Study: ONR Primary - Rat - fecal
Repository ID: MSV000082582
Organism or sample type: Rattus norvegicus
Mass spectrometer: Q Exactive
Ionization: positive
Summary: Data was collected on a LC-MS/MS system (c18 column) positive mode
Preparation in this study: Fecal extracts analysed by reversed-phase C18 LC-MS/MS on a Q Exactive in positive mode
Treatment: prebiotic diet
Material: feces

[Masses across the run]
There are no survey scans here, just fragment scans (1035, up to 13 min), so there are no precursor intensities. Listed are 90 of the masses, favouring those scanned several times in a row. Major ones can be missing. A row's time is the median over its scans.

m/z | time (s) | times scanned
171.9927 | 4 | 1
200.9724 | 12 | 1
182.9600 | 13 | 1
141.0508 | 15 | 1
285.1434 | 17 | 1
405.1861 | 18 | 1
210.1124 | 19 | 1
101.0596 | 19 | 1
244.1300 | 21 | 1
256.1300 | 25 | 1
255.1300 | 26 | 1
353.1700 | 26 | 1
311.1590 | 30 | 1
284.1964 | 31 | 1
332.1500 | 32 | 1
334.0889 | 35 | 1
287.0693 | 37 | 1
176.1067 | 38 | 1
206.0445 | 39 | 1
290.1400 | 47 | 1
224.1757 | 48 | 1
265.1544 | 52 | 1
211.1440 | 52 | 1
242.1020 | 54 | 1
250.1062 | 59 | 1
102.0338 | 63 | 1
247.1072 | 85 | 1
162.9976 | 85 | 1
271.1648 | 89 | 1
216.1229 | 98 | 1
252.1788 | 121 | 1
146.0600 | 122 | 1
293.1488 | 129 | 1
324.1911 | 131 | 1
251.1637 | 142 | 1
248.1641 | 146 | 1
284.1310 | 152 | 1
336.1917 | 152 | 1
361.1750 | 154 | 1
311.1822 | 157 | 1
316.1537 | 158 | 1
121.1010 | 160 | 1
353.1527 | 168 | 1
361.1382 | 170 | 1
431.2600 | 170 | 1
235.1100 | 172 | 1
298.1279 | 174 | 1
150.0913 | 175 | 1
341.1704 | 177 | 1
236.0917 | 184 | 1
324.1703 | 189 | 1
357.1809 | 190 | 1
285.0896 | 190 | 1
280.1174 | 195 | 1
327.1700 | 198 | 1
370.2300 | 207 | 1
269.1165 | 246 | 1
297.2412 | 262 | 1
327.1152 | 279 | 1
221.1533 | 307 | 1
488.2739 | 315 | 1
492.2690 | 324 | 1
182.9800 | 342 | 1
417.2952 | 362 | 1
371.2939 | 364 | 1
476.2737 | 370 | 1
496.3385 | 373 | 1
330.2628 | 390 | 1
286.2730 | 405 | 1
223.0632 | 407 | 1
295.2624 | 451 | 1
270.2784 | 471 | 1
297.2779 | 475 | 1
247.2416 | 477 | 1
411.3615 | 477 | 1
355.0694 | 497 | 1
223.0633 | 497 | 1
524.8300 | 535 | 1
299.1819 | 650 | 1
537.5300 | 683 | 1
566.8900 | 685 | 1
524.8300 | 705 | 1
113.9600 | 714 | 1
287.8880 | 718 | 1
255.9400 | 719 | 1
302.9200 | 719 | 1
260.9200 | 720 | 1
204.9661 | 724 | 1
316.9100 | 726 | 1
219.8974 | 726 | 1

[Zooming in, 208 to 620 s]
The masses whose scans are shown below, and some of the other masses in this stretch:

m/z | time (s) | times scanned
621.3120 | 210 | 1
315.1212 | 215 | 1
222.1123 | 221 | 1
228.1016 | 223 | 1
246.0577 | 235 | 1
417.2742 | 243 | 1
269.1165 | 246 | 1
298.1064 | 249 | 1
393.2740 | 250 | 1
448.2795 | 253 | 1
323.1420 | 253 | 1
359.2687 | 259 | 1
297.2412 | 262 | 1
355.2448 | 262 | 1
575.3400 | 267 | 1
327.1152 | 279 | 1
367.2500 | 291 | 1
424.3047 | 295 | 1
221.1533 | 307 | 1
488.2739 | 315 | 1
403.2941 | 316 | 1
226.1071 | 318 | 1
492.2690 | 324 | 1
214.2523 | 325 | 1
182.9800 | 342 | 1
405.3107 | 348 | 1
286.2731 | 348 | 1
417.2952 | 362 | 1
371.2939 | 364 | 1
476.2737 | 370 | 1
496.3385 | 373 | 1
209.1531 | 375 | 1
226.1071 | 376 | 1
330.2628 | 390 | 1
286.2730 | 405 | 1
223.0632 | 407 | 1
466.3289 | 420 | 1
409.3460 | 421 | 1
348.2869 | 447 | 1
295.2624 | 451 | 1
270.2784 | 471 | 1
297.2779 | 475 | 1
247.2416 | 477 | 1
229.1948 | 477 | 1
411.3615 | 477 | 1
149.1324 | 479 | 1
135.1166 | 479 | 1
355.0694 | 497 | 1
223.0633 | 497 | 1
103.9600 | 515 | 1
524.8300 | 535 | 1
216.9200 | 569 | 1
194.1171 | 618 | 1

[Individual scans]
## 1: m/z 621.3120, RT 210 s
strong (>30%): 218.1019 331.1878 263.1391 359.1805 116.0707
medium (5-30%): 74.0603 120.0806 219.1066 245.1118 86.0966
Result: Ion C30H45N4O10+, likely [M+H]+ of C30H44N4O10; structure open.
Fragment ions:
- m/z 359.1805 C16H27N2O7+
- m/z 331.1878 C15H27N2O6+
- m/z 263.1391 C14H19N2O3+
- m/z 245.1118 C10H17N2O5+
- m/z 218.1019 C9H16NO5+
- m/z 120.0806 C8H10N+
- m/z 116.0707 C5H10NO2+
- m/z 86.0966 C5H12N+
- m/z 74.0603 C3H8NO+

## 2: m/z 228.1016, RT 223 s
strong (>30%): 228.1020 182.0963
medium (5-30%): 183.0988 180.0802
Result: Ion formula C14H14NO2+; adduct and structure open.
Fragment ions:
- m/z 228.1020 precursor
- m/z 182.0963 C13H12N+
- m/z 180.0802 C13H10N+

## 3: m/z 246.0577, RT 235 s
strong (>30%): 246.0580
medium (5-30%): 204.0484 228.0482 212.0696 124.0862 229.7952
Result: Ion C13H12NO2S+, likely [M+H]+ of C13H11NO2S; structure open.
Possible structures for C13H11NO2S [M+H]+ (probability):
- 2-(2-aminophenyl)sulfanylbenzoic acid, Nc1ccccc1Sc1ccccc1C(=O)O, p=27%
- 2-[(4-Methylphenyl)thio]nicotinic acid, Cc1ccc(Sc2ncccc2C(=O)O)cc1, p=4%
- not listed, p=69%
Fragment ions:
- m/z 246.0580 precursor
- m/z 228.0482 C13H10NOS+
- m/z 212.0696 C13H10NO2+
- m/z 204.0484 C11H10NOS+

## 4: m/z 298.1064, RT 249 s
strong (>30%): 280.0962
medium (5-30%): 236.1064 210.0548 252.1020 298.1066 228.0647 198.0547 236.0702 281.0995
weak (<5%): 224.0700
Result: Ion C17H16NO4+, likely [M+H]+ of C17H15NO4; structure open. Likely class: Isoquinolines and derivatives.
Possible structures for C17H15NO4 [M+H]+ (probability):
- O=C(O)CCCCN1C(=O)c2cccc3cccc(c23)C1=O (in silico), p=20%
- not listed, p=80%
Fragment ions:
- m/z 298.1066 precursor
- m/z 280.0962 C17H14NO3+
- m/z 252.1020 C16H14NO2+
- m/z 236.1064 C16H14NO+
- m/z 236.0702 C15H10NO2+
- m/z 228.0647 C13H10NO3+
- m/z 224.0700 C14H10NO2+
- m/z 210.0548 C13H8NO2+
- m/z 198.0547 C12H8NO2+

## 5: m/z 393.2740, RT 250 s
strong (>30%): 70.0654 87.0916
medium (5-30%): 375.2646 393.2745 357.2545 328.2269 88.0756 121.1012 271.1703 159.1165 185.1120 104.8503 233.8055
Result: Ion C22H37N2O4+, likely [M+H]+ of C22H36N2O4; structure open.
Fragment ions:
- m/z 393.2745 precursor
- m/z 375.2646 C22H35N2O3+
- m/z 357.2545 C22H33N2O2+
- m/z 328.2269 C21H30NO2+
- m/z 159.1165 C12H15+
- m/z 121.1012 C9H13+
- m/z 88.0756 C4H10NO+
- m/z 87.0916 C4H11N2+
- m/z 70.0654 C4H8N+

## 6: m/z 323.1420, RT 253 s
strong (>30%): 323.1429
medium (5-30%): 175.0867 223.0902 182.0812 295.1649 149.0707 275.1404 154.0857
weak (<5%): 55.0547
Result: Ion C16H23N2O3S+, likely [M+H]+ of C16H22N2O3S; structure open.
Possible structures for C16H22N2O3S [M+H]+ (probability):
- Glyhexamide, O=C(NC1CCCCC1)NS(=O)(=O)c1ccc2c(c1)CCC2, p=13%
- not listed, p=87%
Fragment ions:
- m/z 323.1429 precursor
- m/z 275.1404 C15H19N2O3+
- m/z 223.0902 C11H15N2OS+
- m/z 182.0812 C9H12NO3+
- m/z 175.0867 C10H11N2O+
- m/z 154.0857 C8H12NO2+
- m/z 149.0707 C8H9N2O+
- m/z 55.0547 C4H7+

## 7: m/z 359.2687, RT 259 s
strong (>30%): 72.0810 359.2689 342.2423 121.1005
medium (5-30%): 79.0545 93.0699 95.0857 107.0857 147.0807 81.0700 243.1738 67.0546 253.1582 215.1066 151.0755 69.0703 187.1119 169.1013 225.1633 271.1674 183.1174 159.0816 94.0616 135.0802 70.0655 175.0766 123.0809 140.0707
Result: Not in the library, but it fragments like FA 11:1 amide of putrescine offset by +104.0262 = +C7H4O. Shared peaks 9, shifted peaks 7. Formula C22H34N2O2, [M+H]+. The scaffold is a hypothesis.
Fragment ions:
- m/z 359.2689 precursor
- m/z 342.2423 C22H32NO2+
- m/z 215.1066 C14H15O2+
- m/z 187.1119 C13H15O+
- m/z 121.1005 C9H13+
- m/z 107.0857 C8H11+
- m/z 95.0857 C7H11+
- m/z 93.0699 C7H9+
- m/z 81.0700 C6H9+
- m/z 79.0545 C6H7+
- m/z 72.0810 C4H10N+
- m/z 70.0655 C4H8N+
- m/z 69.0703 C5H9+
- m/z 67.0546 C5H7+

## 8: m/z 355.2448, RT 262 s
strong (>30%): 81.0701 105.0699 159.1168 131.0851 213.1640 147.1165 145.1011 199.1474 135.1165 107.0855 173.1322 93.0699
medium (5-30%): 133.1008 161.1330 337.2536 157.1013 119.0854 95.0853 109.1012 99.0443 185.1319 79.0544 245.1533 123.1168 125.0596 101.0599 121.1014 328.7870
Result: Level 3: C20H34O5 | [M+H]+ | OCC12CCC(C)C(C)(CCC(CO)CCO)C1CCC=C2C(=O)O or isomer.
Fragment ions:
- m/z 185.1319 C14H17+
- m/z 173.1322 C13H17+
- m/z 161.1330 C12H17+
- m/z 159.1168 C12H15+
- m/z 157.1013 C12H13+
- m/z 147.1165 C11H15+
- m/z 145.1011 C11H13+
- m/z 135.1165 C10H15+
- m/z 133.1008 C10H13+
- m/z 131.0851 C10H11+
- m/z 125.0596 C7H9O2+
- m/z 123.1168 C9H15+
- m/z 121.1014 C9H13+
- m/z 119.0854 C9H11+
- m/z 109.1012 C8H13+
- m/z 107.0855 C8H11+
- m/z 105.0699 C8H9+
- m/z 95.0853 C7H11+
- m/z 93.0699 C7H9+
- m/z 81.0701 C6H9+
- m/z 79.0544 C6H7+

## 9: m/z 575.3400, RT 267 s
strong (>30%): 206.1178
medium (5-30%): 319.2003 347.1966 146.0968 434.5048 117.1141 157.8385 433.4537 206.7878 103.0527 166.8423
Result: Ion C30H47N4O7+, likely [M+H]+ of C30H46N4O7; structure open.
Fragment ions:
- m/z 347.1966 C19H27N2O4+
- m/z 319.2003 C18H27N2O3+
- m/z 206.1178 C12H16NO2+
- m/z 146.0968 C10H12N+
- m/z 117.1141 C4H13N4+

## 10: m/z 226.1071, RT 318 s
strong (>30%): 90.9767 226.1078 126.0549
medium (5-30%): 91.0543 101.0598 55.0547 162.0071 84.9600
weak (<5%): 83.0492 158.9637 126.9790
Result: Ion formula probably C11H16NO4+. This spectrum alone may not be enough to confirm it.
Fragment ions:
- m/z 226.1078 precursor
- m/z 126.0549 C6H8NO2+
- m/z 101.0598 C5H9O2+
- m/z 91.0543 C7H7+
- m/z 83.0492 C5H7O+
- m/z 55.0547 C4H7+

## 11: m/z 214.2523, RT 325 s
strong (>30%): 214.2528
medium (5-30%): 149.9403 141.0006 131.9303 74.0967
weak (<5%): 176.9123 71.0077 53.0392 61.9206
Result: Ion formula probably C14H32N+.

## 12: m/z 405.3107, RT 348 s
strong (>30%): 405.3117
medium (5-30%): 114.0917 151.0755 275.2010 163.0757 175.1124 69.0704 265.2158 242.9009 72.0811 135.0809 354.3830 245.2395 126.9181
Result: Ion formula probably C24H41N2O3+.
Possible structures for C24H37NO3 [M+NH4]+ (probability):
- C=C1CCC2C(C)(C(=O)OC)CCCC2(C)C1CCc1ccoc1CN(C)C, p=10%
- not listed, p=90%
Fragment ions:
- m/z 405.3117 precursor
- m/z 275.2010 C18H27O2+
- m/z 265.2158 C17H29O2+
- m/z 175.1124 C12H15O+
- m/z 163.0757 C10H11O2+
- m/z 151.0755 C9H11O2+
- m/z 135.0809 C9H11O+
- m/z 114.0917 C6H12NO+
- m/z 72.0811 C4H10N+
- m/z 69.0704 C5H9+

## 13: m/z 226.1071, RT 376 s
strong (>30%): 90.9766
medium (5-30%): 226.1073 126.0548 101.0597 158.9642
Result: Ion formula probably C11H16NO4+. This spectrum alone may not be enough to confirm it. Much of the strong signal is not assigned to this ion.

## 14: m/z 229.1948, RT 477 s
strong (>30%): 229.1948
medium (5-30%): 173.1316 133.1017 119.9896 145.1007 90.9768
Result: Ion formula probably C17H25+.
Fragment ions:
- m/z 229.1948 precursor
- m/z 173.1316 C13H17+
- m/z 145.1007 C11H13+
- m/z 133.1017 C10H13+

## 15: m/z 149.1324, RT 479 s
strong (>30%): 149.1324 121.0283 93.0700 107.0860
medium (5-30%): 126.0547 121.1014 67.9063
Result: Ion formula C11H17+; adduct and structure open.
Fragment ions:
- m/z 149.1324 precursor
- m/z 121.1014 C9H13+
- m/z 107.0860 C8H11+
- m/z 93.0700 C7H9+

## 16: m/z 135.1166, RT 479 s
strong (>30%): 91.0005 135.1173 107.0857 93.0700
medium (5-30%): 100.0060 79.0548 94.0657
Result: Ion formula C10H15+; adduct and structure open.

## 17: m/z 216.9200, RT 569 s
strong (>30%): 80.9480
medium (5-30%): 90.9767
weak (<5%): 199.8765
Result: Likely inorganic or metal-containing ion.

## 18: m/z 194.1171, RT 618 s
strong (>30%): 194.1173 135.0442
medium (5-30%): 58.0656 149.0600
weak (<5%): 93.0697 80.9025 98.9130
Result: Ion formula C11H16NO2+; adduct and structure open.
Possible structures (probability):
- 1,3-Benzodioxolylbutanamine, CCC(N)Cc1ccc2c(c1)OCO2 as [M+H]+, p=7%
- (4-carboxyphenyl)methyl-trimethylazanium, C[N+](C)(C)Cc1ccc(C(=O)O)cc1 as [M]+, p=3%
- not listed, p=90%
Fragment ions:
- m/z 194.1173 precursor
- m/z 149.0600 C9H9O2+
- m/z 135.0442 C8H7O2+
- m/z 93.0697 C7H9+
- m/z 58.0656 C3H8N+

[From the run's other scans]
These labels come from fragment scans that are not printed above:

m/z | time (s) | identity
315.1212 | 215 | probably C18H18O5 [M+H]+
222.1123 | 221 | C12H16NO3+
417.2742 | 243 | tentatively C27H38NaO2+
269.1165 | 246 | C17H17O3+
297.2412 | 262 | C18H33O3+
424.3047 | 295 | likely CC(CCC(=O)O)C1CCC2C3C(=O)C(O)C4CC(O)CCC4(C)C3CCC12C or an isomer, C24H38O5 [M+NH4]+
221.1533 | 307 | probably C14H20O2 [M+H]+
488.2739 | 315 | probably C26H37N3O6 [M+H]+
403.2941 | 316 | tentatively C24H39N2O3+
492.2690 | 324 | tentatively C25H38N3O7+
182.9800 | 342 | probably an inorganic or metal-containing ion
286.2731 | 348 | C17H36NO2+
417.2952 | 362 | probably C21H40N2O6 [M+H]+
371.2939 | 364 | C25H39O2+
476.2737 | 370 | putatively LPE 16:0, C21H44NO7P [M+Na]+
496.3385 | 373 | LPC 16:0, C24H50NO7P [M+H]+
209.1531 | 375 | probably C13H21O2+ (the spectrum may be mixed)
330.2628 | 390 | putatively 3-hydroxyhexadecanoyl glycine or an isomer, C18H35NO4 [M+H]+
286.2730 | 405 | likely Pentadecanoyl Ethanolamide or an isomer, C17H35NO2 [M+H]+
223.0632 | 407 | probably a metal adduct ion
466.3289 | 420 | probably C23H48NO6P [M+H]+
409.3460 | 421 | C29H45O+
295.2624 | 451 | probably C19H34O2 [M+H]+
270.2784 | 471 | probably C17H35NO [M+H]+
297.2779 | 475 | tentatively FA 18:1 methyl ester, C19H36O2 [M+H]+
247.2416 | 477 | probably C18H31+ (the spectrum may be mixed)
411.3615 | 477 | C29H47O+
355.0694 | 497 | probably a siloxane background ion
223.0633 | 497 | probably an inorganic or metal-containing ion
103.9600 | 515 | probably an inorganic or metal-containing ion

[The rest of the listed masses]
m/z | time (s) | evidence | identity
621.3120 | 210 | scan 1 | probably C30H44N4O10 [M+H]+
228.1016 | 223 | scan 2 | C14H14NO2+
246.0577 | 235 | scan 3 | probably C13H11NO2S [M+H]+
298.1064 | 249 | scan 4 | probably C17H15NO4 [M+H]+
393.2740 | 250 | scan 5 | probably C22H36N2O4 [M+H]+
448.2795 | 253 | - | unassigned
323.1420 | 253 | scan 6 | probably C16H22N2O3S [M+H]+
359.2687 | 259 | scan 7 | probably C22H34N2O2 [M+H]+
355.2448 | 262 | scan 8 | tentatively CC1CCC2(CO)C(C(=O)O)=CCCC2C1(C)CCC(CO)CCO or an isomer, C20H34O5 [M+H]+
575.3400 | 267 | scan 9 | probably C30H46N4O7 [M+H]+
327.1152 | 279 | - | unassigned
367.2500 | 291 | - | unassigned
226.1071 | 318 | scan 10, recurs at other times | tentatively C11H16NO4+ (perhaps background, or a peak's tail)
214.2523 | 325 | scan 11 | tentatively C14H32N+
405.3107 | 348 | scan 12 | tentatively C24H41N2O3+
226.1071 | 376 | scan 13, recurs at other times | tentatively C11H16NO4+ (the spectrum may be mixed) (perhaps background, or a peak's tail)
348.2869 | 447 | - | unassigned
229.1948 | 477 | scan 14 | tentatively C17H25+
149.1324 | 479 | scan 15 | C11H17+
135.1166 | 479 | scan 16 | probably C10H15+
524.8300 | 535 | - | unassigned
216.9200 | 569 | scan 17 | probably an inorganic or metal-containing ion
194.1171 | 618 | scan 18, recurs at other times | C11H16NO2+ (perhaps background, or a peak's tail)